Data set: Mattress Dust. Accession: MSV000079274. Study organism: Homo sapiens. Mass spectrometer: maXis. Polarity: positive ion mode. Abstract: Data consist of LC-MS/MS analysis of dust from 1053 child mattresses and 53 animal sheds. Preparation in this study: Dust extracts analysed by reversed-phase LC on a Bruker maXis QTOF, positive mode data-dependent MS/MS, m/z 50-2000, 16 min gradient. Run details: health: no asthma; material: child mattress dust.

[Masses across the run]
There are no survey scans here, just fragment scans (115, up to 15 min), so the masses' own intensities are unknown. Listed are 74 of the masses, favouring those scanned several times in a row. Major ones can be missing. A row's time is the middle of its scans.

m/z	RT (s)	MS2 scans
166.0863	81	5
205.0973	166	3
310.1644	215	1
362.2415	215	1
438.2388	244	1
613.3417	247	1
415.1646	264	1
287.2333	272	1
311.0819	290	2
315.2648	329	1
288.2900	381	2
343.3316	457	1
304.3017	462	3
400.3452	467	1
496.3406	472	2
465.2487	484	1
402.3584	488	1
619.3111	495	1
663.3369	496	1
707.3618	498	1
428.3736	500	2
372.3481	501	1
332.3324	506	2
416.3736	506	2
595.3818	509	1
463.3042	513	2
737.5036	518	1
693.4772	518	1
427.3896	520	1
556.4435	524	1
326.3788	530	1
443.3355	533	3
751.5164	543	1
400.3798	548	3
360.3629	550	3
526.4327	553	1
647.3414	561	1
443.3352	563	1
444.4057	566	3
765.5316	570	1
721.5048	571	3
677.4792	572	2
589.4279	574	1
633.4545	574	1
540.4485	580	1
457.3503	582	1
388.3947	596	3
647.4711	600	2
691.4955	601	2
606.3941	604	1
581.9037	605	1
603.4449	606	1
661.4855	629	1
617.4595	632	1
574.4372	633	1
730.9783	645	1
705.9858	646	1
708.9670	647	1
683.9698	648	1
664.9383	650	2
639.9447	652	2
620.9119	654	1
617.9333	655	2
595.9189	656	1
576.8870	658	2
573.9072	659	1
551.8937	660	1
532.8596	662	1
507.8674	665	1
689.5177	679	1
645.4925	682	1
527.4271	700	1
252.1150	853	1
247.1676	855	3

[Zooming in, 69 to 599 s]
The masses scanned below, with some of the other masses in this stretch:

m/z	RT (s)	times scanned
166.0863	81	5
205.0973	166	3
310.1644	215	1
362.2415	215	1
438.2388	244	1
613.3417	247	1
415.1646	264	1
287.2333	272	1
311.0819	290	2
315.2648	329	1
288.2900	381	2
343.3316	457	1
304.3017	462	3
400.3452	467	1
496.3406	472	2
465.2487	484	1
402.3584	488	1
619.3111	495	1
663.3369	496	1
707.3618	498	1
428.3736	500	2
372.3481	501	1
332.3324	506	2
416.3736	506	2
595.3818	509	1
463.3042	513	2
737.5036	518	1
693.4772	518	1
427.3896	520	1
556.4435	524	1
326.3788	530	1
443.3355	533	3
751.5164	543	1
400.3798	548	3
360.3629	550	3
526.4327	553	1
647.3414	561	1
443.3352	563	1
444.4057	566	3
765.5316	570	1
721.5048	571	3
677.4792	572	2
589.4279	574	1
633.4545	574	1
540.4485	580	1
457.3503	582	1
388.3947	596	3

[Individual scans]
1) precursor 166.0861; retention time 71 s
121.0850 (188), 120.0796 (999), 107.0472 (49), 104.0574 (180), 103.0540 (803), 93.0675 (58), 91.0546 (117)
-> Phenylalanine, C9H11NO2, [M+H]+, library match (level 2). SMILES NC(Cc1ccccc1)C(=O)O A positional isomer or stereoisomer could give the same spectrum.
Assigned peaks: 120.0796 C8H10N+ phenylalanine immonium; 107.0472 C7H7O+ (loss of C2H5NO); 103.0540 C8H7+ (loss of CH5NO2); 91.0546 C7H7+ benzyl/tropylium

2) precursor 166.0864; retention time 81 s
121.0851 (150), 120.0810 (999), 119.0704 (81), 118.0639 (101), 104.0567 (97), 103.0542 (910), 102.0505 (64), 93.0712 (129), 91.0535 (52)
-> Best structure, with high confidence: Phenylalanine, NC(Cc1ccccc1)C(=O)O (C9H11NO2, [M+H]+). (p = 0.92). Likely class: Carboxylic acids and derivatives.
Possible structures for C9H11NO2 [M+H]+ (probability): 92% Phenylalanine, NC(Cc1ccccc1)C(=O)O; 8% other
Assigned peaks: 120.0810 C8H10N+ phenylalanine immonium; 118.0639 C8H8N+ (loss of CH4O2); 103.0542 C8H7+ (loss of CH5NO2); 93.0712 C7H9+ (piece *Cc1ccccc1); 91.0535 C7H7+ benzyl/tropylium

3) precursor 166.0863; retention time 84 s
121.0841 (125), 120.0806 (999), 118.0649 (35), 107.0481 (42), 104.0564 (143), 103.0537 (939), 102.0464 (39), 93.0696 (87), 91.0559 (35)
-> C9H11NO2, seen as [M+H]+. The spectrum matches Phenylalanine, NC(Cc1ccccc1)C(=O)O (MSI level 2).
Assigned peaks: 120.0806 C8H10N+ phenylalanine immonium; 118.0649 C8H8N+ (loss of CH4O2); 107.0481 C7H7O+ (loss of C2H5NO); 103.0537 C8H7+ (loss of CH5NO2); 93.0696 C7H9+ (piece *Cc1ccccc1); 91.0559 C7H7+ benzyl/tropylium

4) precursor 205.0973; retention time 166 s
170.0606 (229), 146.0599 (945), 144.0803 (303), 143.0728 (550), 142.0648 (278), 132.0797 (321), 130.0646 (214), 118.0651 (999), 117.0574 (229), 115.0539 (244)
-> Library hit: Tryptophan; C11H12N2O2; [M+H]+; NC(Cc1c[nH]c2ccccc12)C(=O)O. No standard was run, so an isomer is possible.
Assigned peaks: 170.0606 C11H8NO+ (loss of H2O + NH3); 146.0599 C9H8NO+ (loss of C2H5NO); 144.0803 C10H10N+ (loss of CH3NO2); 142.0648 C10H8N+ (loss of CH5NO2); 132.0797 C9H10N+ (piece *Cc1c[nH]c2ccccc12); 130.0646 C9H8N+ indolylmethyl (quinolinium); 118.0651 C8H8N+ (piece *c1c[nH]c2ccccc12); 115.0539 C9H7+ (loss of C2H6N2O2)

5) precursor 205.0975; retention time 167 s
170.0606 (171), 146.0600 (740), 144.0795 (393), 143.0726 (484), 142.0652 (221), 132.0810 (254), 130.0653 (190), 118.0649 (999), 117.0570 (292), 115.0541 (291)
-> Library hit: Tryptophan; C11H12N2O2; [M+H]+; NC(Cc1c[nH]c2ccccc12)C(=O)O. Belongs to Indoles and derivatives.
Assigned peaks: 170.0606 C11H8NO+ (loss of H2O + NH3); 146.0600 C9H8NO+ (loss of C2H5NO); 144.0795 C10H10N+ (loss of CH3NO2); 142.0652 C10H8N+ (loss of CH5NO2); 132.0810 C9H10N+ (piece *Cc1c[nH]c2ccccc12); 130.0653 C9H8N+ indolylmethyl (quinolinium); 118.0649 C8H8N+ (piece *c1c[nH]c2ccccc12); 115.0541 C9H7+ (loss of C2H6N2O2)

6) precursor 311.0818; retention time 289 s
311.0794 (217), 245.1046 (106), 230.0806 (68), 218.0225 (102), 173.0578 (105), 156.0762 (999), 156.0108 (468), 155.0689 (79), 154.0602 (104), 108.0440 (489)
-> Likely Sulfadimethoxine, COc1cc(NS(=O)(=O)c2ccc(N)cc2)nc(OC)n1 (C12H14N4O4S, [M+H]+). (p = 0.78). Likely class: Benzene and substituted derivatives.
Possible structures for C12H14N4O4S [M+H]+ (probability): 78% Sulfadimethoxine, COc1cc(NS(=O)(=O)c2ccc(N)cc2)nc(OC)n1; 9% sulphamoprine, COc1cc(OC)nc(NS(=O)(=O)c2ccc(N)cc2)n1; 5% Sulfadoxine, COc1ncnc(NS(=O)(=O)c2ccc(N)cc2)c1OC; 8% other
Assigned peaks: 311.0794 C12H15N4O4S+ precursor; 245.1046 C12H13N4O2+ (loss of H2O2S); 218.0225 C6H8N3O4S+ (piece *S(=O)(=O)Nc1cc(OC)nc(OC)n1); 156.0762 C6H10N3O2+ (piece *Nc1cc(OC)nc(OC)n1); 156.0108 C6H6NO2S+ (piece *S(=O)(=O)c1ccc(N)cc1); 154.0602 C6H8N3O2+ (piece *Nc1cc(OC)nc(OC)n1); 108.0440 C6H6NO+

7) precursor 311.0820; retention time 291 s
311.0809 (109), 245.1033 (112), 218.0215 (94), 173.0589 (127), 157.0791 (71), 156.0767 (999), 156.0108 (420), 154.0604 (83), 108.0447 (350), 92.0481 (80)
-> Likely Sulfadimethoxine, COc1cc(NS(=O)(=O)c2ccc(N)cc2)nc(OC)n1 (C12H14N4O4S, [M+H]+). (p = 0.79). Likely class: Benzene and substituted derivatives.
Possible structures for C12H14N4O4S [M+H]+ (probability): 79% Sulfadimethoxine, COc1cc(NS(=O)(=O)c2ccc(N)cc2)nc(OC)n1; 9% sulphamoprine, COc1cc(OC)nc(NS(=O)(=O)c2ccc(N)cc2)n1; 5% Sulfadoxine, COc1ncnc(NS(=O)(=O)c2ccc(N)cc2)c1OC; 7% other
Assigned peaks: 311.0809 C12H15N4O4S+ precursor; 245.1033 C12H13N4O2+ (loss of H2O2S); 156.0767 C6H10N3O2+ (piece *Nc1cc(OC)nc(OC)n1); 156.0108 C6H6NO2S+ (piece *S(=O)(=O)c1ccc(N)cc1); 154.0604 C6H8N3O2+ (piece *Nc1cc(OC)nc(OC)n1); 108.0447 C6H6NO+; 92.0481 C6H6N+ (piece *c1ccc(N)cc1)

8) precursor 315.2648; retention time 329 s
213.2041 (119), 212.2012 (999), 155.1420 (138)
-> Tentatively 2-[3-(decanoylamino)propyl-dimethylazaniumyl]acetate, CCCCCCCCCC(=O)NCCC[N+](C)(C)CC(=O)[O-] (C17H34N2O3, [M+H]+). (p = 0.54).
Possible structures for C17H34N2O3 [M+H]+ (probability): 54% 2-[3-(decanoylamino)propyl-dimethylazaniumyl]acetate, CCCCCCCCCC(=O)NCCC[N+](C)(C)CC(=O)[O-]; 46% other
Assigned peaks: 212.2012 C13H26NO+; 155.1420 C10H19O+

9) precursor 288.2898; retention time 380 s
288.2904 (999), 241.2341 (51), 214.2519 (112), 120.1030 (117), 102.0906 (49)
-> [M]+ of C17H38NO2; a weak lead is 2,3-dihydroxypropyl-dodecyl-dimethylazanium, CCCCCCCCCCCC[N+](C)(C)CC(O)CO or something close to it. (p = 0.66).
Assigned peaks: 288.2904 C17H38NO2+ precursor; 214.2519 C14H32N+ (loss of C3H6O2); 120.1030 C5H14NO2+; 102.0906 C5H12NO+

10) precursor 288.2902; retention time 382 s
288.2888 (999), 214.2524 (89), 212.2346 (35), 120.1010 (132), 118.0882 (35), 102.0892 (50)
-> C17H38NO2+; most likely C17H38NO2 as [M]+. No structure assigned. (p = 0.99).
Possible structures for C17H38NO2 [M]+ (probability): 49% 2,3-dihydroxypropyl-dodecyl-dimethylazanium, CCCCCCCCCCCC[N+](C)(C)CC(O)CO; 51% other
Assigned peaks: 288.2888 C17H38NO2+ precursor; 214.2524 C14H32N+ (loss of C3H6O2); 120.1010 C5H14NO2+

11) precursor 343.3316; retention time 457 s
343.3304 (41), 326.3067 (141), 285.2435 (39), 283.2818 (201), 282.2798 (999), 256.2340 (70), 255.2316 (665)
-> C20H43N2O2+; most likely C20H42N2O2 as [M+H]+. No structure assigned. (p = 0.97).
Assigned peaks: 343.3304 C20H43N2O2+ precursor; 326.3067 C20H40NO2+ (loss of NH3); 282.2798 C18H36NO+ (loss of C2H7NO); 255.2316 C16H31O2+ (loss of C4H12N2)

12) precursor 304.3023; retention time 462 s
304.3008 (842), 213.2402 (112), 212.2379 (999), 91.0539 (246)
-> [M]+ of C21H38N: Benzododecinium, CCCCCCCCCCCC[N+](C)(C)Cc1ccccc1, or an isomer much like it. (p = 0.97). Likely class: Benzene and substituted derivatives.
Assigned peaks: 304.3008 C21H38N+ precursor; 212.2379 C14H30N+ (loss of C7H8); 91.0539 C7H7+

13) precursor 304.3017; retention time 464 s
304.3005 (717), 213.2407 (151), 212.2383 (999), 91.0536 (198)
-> [M]+ of C21H38N: Benzododecinium, CCCCCCCCCCCC[N+](C)(C)Cc1ccccc1, or an isomer much like it. (p = 0.97). Likely class: Benzene and substituted derivatives.
Assigned peaks: 304.3005 C21H38N+ precursor; 212.2383 C14H30N+ (loss of C7H8); 91.0536 C7H7+

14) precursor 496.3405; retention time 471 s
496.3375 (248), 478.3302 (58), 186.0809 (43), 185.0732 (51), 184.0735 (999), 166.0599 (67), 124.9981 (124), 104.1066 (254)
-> lysophosphatidylcholine; LPC 16:0; C24H50NO7P; [M+H]+.
Assigned peaks: 496.3375 C24H51NO7P+ precursor; 478.3302 C24H49NO6P+ (loss of H2O); 124.9981 C2H6O4P+; 104.1066 C5H14NO+

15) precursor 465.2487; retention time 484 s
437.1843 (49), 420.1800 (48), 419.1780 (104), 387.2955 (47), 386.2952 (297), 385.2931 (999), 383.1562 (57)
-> [M+Na]+ of C20H42O8S; a weak lead is CCCCCCCCCCCCOCCOCCOCCOCCOS(=O)(=O)O or something close to it. (p = 0.66).
Assigned peaks: 385.2931 C20H42NaO5+ (loss of SO3)

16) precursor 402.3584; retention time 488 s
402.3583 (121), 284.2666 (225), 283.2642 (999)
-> Likely 2-hexadecanoyloxyethyl-bis(2-hydroxyethyl)-methylazanium, CCCCCCCCCCCCCCCC(=O)OCC[N+](C)(CCO)CCO or a close isomer (C23H48NO4, [M]+). (p = 0.70).
Assigned peaks: 402.3583 C23H48NO4+ precursor; 283.2642 C18H35O2+

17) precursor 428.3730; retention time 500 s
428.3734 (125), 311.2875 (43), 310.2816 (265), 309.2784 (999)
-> [M]+ of C25H50NO4; a weak lead is CCCCCCCCC=CCCCCCCCC(=O)OCC[N+](C)(CCO)CCO or something close to it. (p = 0.59).
Assigned peaks: 428.3734 C25H50NO4+ precursor; 309.2784 C20H37O2+

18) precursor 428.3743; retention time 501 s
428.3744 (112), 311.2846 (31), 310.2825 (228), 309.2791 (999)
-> [M]+ of C25H50NO4; a weak lead is CCCCCCCCC=CCCCCCCCC(=O)OCC[N+](C)(CCO)CCO or something close to it. (p = 0.59).
Assigned peaks: 428.3744 C25H50NO4+ precursor; 309.2791 C20H37O2+

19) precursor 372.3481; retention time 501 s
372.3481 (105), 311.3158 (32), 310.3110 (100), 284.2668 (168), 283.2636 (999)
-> C22H46NO3+; most likely C22H45NO3 as [M+H]+. No structure assigned. (p = 0.82).
Possible structures for C22H46NO3 [M]+ (probability): 11% 2-hexadecanoyloxyethyl-(2-hydroxyethyl)-dimethylazanium, CCCCCCCCCCCCCCCC(=O)OCC[N+](C)(C)CCO; 89% other
Assigned peaks: 372.3481 C22H46NO3+ precursor; 310.3110 C20H40NO+ (loss of C2H6O2); 283.2636 C18H35O2+ (loss of C4H11NO)

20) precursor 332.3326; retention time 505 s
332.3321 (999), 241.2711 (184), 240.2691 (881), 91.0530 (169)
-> [M]+ of C23H42N: Benzyl-dimethyl-tetradecylammonium, CCCCCCCCCCCCCC[N+](C)(C)Cc1ccccc1, or an isomer much like it. (p = 0.97).
Assigned peaks: 332.3321 C23H42N+ precursor; 240.2691 C16H34N+ (loss of C7H8); 91.0530 C7H7+

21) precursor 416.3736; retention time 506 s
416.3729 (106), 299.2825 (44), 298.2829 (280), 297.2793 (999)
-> Tentative composition C24H50NO4+. (p = 0.75).
Possible structures for C24H50NO4 [M]+ (probability): 11% CCCCCCCCCCCCCCCCC(=O)OCC[N+](C)(CCO)CCO (in silico); 89% other
Assigned peaks: 416.3729 C24H50NO4+ precursor; 297.2793 C19H37O2+

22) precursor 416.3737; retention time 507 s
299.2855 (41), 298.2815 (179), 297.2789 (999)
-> Tentative composition C24H50NO4+. (p = 0.75).
Possible structures for C24H50NO4 [M]+ (probability): 11% CCCCCCCCCCCCCCCCC(=O)OCC[N+](C)(CCO)CCO (in silico); 89% other
Assigned peaks: 297.2789 C19H37O2+

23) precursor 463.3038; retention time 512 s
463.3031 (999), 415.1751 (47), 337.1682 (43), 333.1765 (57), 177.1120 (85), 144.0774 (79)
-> [M+Na]+ of C25H44O6; a weak lead is CCCCCCCCCc1ccc(OCCOCCOCCOCCOCCO)cc1 or something close to it. Another ion of the same compound would help confirm this. (p = 0.51)

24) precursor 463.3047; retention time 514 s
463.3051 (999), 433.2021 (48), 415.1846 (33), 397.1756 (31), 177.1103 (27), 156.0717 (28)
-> Composition C25H44NaO6+; not identified further. Another ion of the same compound would help confirm this.

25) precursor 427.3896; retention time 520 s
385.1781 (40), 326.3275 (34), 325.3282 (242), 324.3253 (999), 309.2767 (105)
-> [M+H]+ of C25H50N2O3; a weak lead is carboxymethyl-dimethyl-[3-(octadecanoylamino)propyl]azanium, CCCCCCCCCCCCCCCCCC(=O)NCCC[N+](C)(C)CC(=O)[O-] or something close to it. (p = 0.69).
Assigned peaks: 324.3253 C21H42NO+; 309.2767 C20H37O2+

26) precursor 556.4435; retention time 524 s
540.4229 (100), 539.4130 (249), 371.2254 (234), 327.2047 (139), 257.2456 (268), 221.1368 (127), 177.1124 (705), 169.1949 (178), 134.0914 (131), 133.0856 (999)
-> [M+NH4]+ of C28H58O9; a weak lead is Octaethylene glycol monododecyl ether, CCCCCCCCCCCCOCCOCCOCCOCCOCCOCCOCCOCCO or something close to it. (p = 0.60). Likely class: Organooxygen compounds.
Assigned peaks: 539.4130 C28H59O9+ (loss of NH3); 371.2254 C16H35O9+; 327.2047 C14H31O8+; 257.2456 C16H33O2+; 221.1368 C10H21O5+; 177.1124 C8H17O4+; 169.1949 C12H25+; 133.0856 C6H13O3+

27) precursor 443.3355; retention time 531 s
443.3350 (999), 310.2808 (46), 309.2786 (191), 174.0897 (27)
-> C23H48NaO6+; most likely C23H48O6 as [M+Na]+. No structure assigned. (p = 0.76) Likely class: Organooxygen compounds. Another ion of the same compound would help confirm this.

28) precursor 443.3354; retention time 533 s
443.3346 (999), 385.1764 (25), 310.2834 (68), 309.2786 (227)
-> C23H48NaO6+; most likely C23H48O6 as [M+Na]+. No structure assigned. Another ion of the same compound would help confirm this. (p = 0.75)

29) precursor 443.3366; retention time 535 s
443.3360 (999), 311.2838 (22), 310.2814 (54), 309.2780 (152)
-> C23H48NaO6+; most likely C23H48O6 as [M+Na]+. No structure assigned. Another ion of the same compound would help confirm this. (p = 0.73)

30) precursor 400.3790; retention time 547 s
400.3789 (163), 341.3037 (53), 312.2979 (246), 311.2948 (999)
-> Tentative composition C24H50NO3+. (p = 0.86).
Possible structures for C24H50NO3 [M]+ (probability): 45% 2-hydroxyethyl-dimethyl-(2-octadecanoyloxyethyl)azanium, CCCCCCCCCCCCCCCCCC(=O)OCC[N+](C)(C)CCO; 55% other
Assigned peaks: 400.3789 C24H50NO3+ precursor; 341.3037 C21H41O3+ (loss of C3H9N); 311.2948 C20H39O2+ (loss of C4H11NO)

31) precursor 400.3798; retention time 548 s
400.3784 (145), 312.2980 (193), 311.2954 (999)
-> [M]+ of C24H50NO3; a weak lead is 2-hydroxyethyl-dimethyl-(2-octadecanoyloxyethyl)azanium, CCCCCCCCCCCCCCCCCC(=O)OCC[N+](C)(C)CCO or something close to it. (p = 0.59).
Assigned peaks: 400.3784 C24H50NO3+ precursor; 311.2954 C20H39O2+ (loss of C4H11NO)

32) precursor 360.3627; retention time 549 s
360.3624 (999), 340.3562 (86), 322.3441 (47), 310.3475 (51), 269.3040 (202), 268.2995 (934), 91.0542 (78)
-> Likely Cetalkonium, CCCCCCCCCCCCCCCC[N+](C)(C)Cc1ccccc1 or a close isomer (C25H46N, [M]+). (p = 0.83).
Assigned peaks: 360.3624 C25H46N+ precursor; 322.3441 C22H44N+ (loss of C3H2); 310.3475 C21H44N+ (loss of C4H2); 268.2995 C18H38N+ (loss of C7H8); 91.0542 C7H7+

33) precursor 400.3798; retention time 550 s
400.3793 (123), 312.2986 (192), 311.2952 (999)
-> [M]+ of C24H50NO3; a weak lead is 2-hydroxyethyl-dimethyl-(2-octadecanoyloxyethyl)azanium, CCCCCCCCCCCCCCCCCC(=O)OCC[N+](C)(C)CCO or something close to it. (p = 0.59).
Assigned peaks: 400.3793 C24H50NO3+ precursor; 311.2952 C20H39O2+ (loss of C4H11NO)

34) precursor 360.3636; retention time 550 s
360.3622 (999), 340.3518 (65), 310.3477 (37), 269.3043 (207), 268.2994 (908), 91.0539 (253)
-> [M]+ of C25H46N: Cetalkonium, CCCCCCCCCCCCCCCC[N+](C)(C)Cc1ccccc1, or an isomer much like it. (p = 0.97).
Assigned peaks: 360.3622 C25H46N+ precursor; 310.3477 C21H44N+ (loss of C4H2); 268.2994 C18H38N+ (loss of C7H8); 91.0539 C7H7+

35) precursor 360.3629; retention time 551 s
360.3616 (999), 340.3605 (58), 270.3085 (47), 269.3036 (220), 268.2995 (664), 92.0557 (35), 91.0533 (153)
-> [M]+ of C25H46N: Cetalkonium, CCCCCCCCCCCCCCCC[N+](C)(C)Cc1ccccc1, or an isomer much like it. (p = 0.97). Likely class: Benzene and substituted derivatives.
Assigned peaks: 360.3616 C25H46N+ precursor; 268.2995 C18H38N+ (loss of C7H8); 91.0533 C7H7+

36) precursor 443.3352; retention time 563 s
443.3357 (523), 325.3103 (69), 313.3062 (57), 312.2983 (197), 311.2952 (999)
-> C23H48NaO6+; most likely C23H48O6 as [M+Na]+. No structure assigned. (p = 0.80). Likely class: Organooxygen compounds. Another ion of the same compound would help confirm this.
Assigned peaks: 443.3357 C23H48NaO6+ precursor; 325.3103 C21H41O2+; 313.3062 C20H41O2+; 311.2952 C20H39O2+

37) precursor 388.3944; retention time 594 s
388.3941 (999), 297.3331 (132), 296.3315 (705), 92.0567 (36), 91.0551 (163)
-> [M]+ of C27H50N: N-Benzyldimethylstearyl ammonium, CCCCCCCCCCCCCCCCCC[N+](C)(C)Cc1ccccc1, or an isomer much like it. (p = 0.95). Likely class: Benzene and substituted derivatives.
Assigned peaks: 388.3941 C27H50N+ precursor; 296.3315 C20H42N+ (loss of C7H8); 91.0551 C7H7+

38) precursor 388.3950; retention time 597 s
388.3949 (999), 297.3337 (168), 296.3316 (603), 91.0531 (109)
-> [M]+ of C27H50N: N-Benzyldimethylstearyl ammonium, CCCCCCCCCCCCCCCCCC[N+](C)(C)Cc1ccccc1, or an isomer much like it. (p = 0.94). Likely class: Benzene and substituted derivatives.
Assigned peaks: 388.3949 C27H50N+ precursor; 296.3316 C20H42N+ (loss of C7H8); 91.0531 C7H7+

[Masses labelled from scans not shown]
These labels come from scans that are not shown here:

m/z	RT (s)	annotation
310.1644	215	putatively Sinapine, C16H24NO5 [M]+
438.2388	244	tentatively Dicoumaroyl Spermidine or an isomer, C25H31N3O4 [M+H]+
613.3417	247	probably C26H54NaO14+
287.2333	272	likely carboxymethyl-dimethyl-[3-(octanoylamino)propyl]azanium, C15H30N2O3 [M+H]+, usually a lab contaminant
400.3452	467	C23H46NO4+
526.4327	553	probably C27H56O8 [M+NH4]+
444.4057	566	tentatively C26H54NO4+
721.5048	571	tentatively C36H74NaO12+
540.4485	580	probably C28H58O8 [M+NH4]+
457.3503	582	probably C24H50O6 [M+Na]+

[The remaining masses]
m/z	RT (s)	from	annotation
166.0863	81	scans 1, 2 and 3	putatively Phenylalanine, C9H11NO2 [M+H]+
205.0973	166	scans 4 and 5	putatively Tryptophan, C11H12N2O2 [M+H]+
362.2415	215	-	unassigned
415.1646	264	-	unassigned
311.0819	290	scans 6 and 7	likely Sulfadimethoxine, C12H14N4O4S [M+H]+, often an added standard
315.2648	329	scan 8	tentatively 2-[3-(decanoylamino)propyl-dimethylazaniumyl]acetate, C17H34N2O3 [M+H]+, usually a lab contaminant
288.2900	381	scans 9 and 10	tentatively 2,3-dihydroxypropyl-dodecyl-dimethylazanium or an isomer, C17H38NO2 [M]+, usually a lab contaminant
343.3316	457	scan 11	probably C20H42N2O2 [M+H]+
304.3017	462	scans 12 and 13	Benzododecinium or an isomer, C21H38N [M]+, usually a lab contaminant
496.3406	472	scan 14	LPC 16:0, C24H50NO7P [M+H]+
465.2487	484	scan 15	tentatively CCCCCCCCCCCCOCCOCCOCCOCCOS(=O)(=O)O or an isomer, C20H42O8S [M+Na]+, usually a lab contaminant
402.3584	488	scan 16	likely 2-hexadecanoyloxyethyl-bis(2-hydroxyethyl)-methylazanium or an isomer, C23H48NO4 [M]+, usually a lab contaminant
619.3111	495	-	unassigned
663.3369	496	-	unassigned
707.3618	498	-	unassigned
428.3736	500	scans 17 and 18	tentatively CCCCCCCCC=CCCCCCCCC(=O)OCC[N+](C)(CCO)CCO or an isomer, C25H50NO4 [M]+, usually a lab contaminant
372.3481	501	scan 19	probably C22H45NO3 [M+H]+
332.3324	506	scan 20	Benzyl-dimethyl-tetradecylammonium or an isomer, C23H42N [M]+, usually a lab contaminant
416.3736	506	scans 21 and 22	tentatively C24H50NO4+
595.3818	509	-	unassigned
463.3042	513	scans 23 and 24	tentatively CCCCCCCCCc1ccc(OCCOCCOCCOCCOCCO)cc1 or an isomer, C25H44O6 [M+Na]+, usually a lab contaminant
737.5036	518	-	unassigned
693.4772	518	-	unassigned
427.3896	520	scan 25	tentatively carboxymethyl-dimethyl-[3-(octadecanoylamino)propyl]azanium or an isomer, C25H50N2O3 [M+H]+, usually a lab contaminant
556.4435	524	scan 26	tentatively Octaethylene glycol monododecyl ether or an isomer, C28H58O9 [M+NH4]+, usually a lab contaminant
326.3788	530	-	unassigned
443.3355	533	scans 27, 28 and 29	probably C23H48O6 [M+Na]+
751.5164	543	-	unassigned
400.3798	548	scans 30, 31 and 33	tentatively 2-hydroxyethyl-dimethyl-(2-octadecanoyloxyethyl)azanium or an isomer, C24H50NO3 [M]+, usually a lab contaminant
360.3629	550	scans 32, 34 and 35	likely Cetalkonium or an isomer, C25H46N [M]+, usually a lab contaminant
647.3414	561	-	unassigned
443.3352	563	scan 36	probably C23H48O6 [M+Na]+
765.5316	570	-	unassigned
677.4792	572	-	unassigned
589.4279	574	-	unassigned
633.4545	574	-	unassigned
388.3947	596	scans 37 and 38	N-Benzyldimethylstearyl ammonium or an isomer, C27H50N [M]+, usually a lab contaminant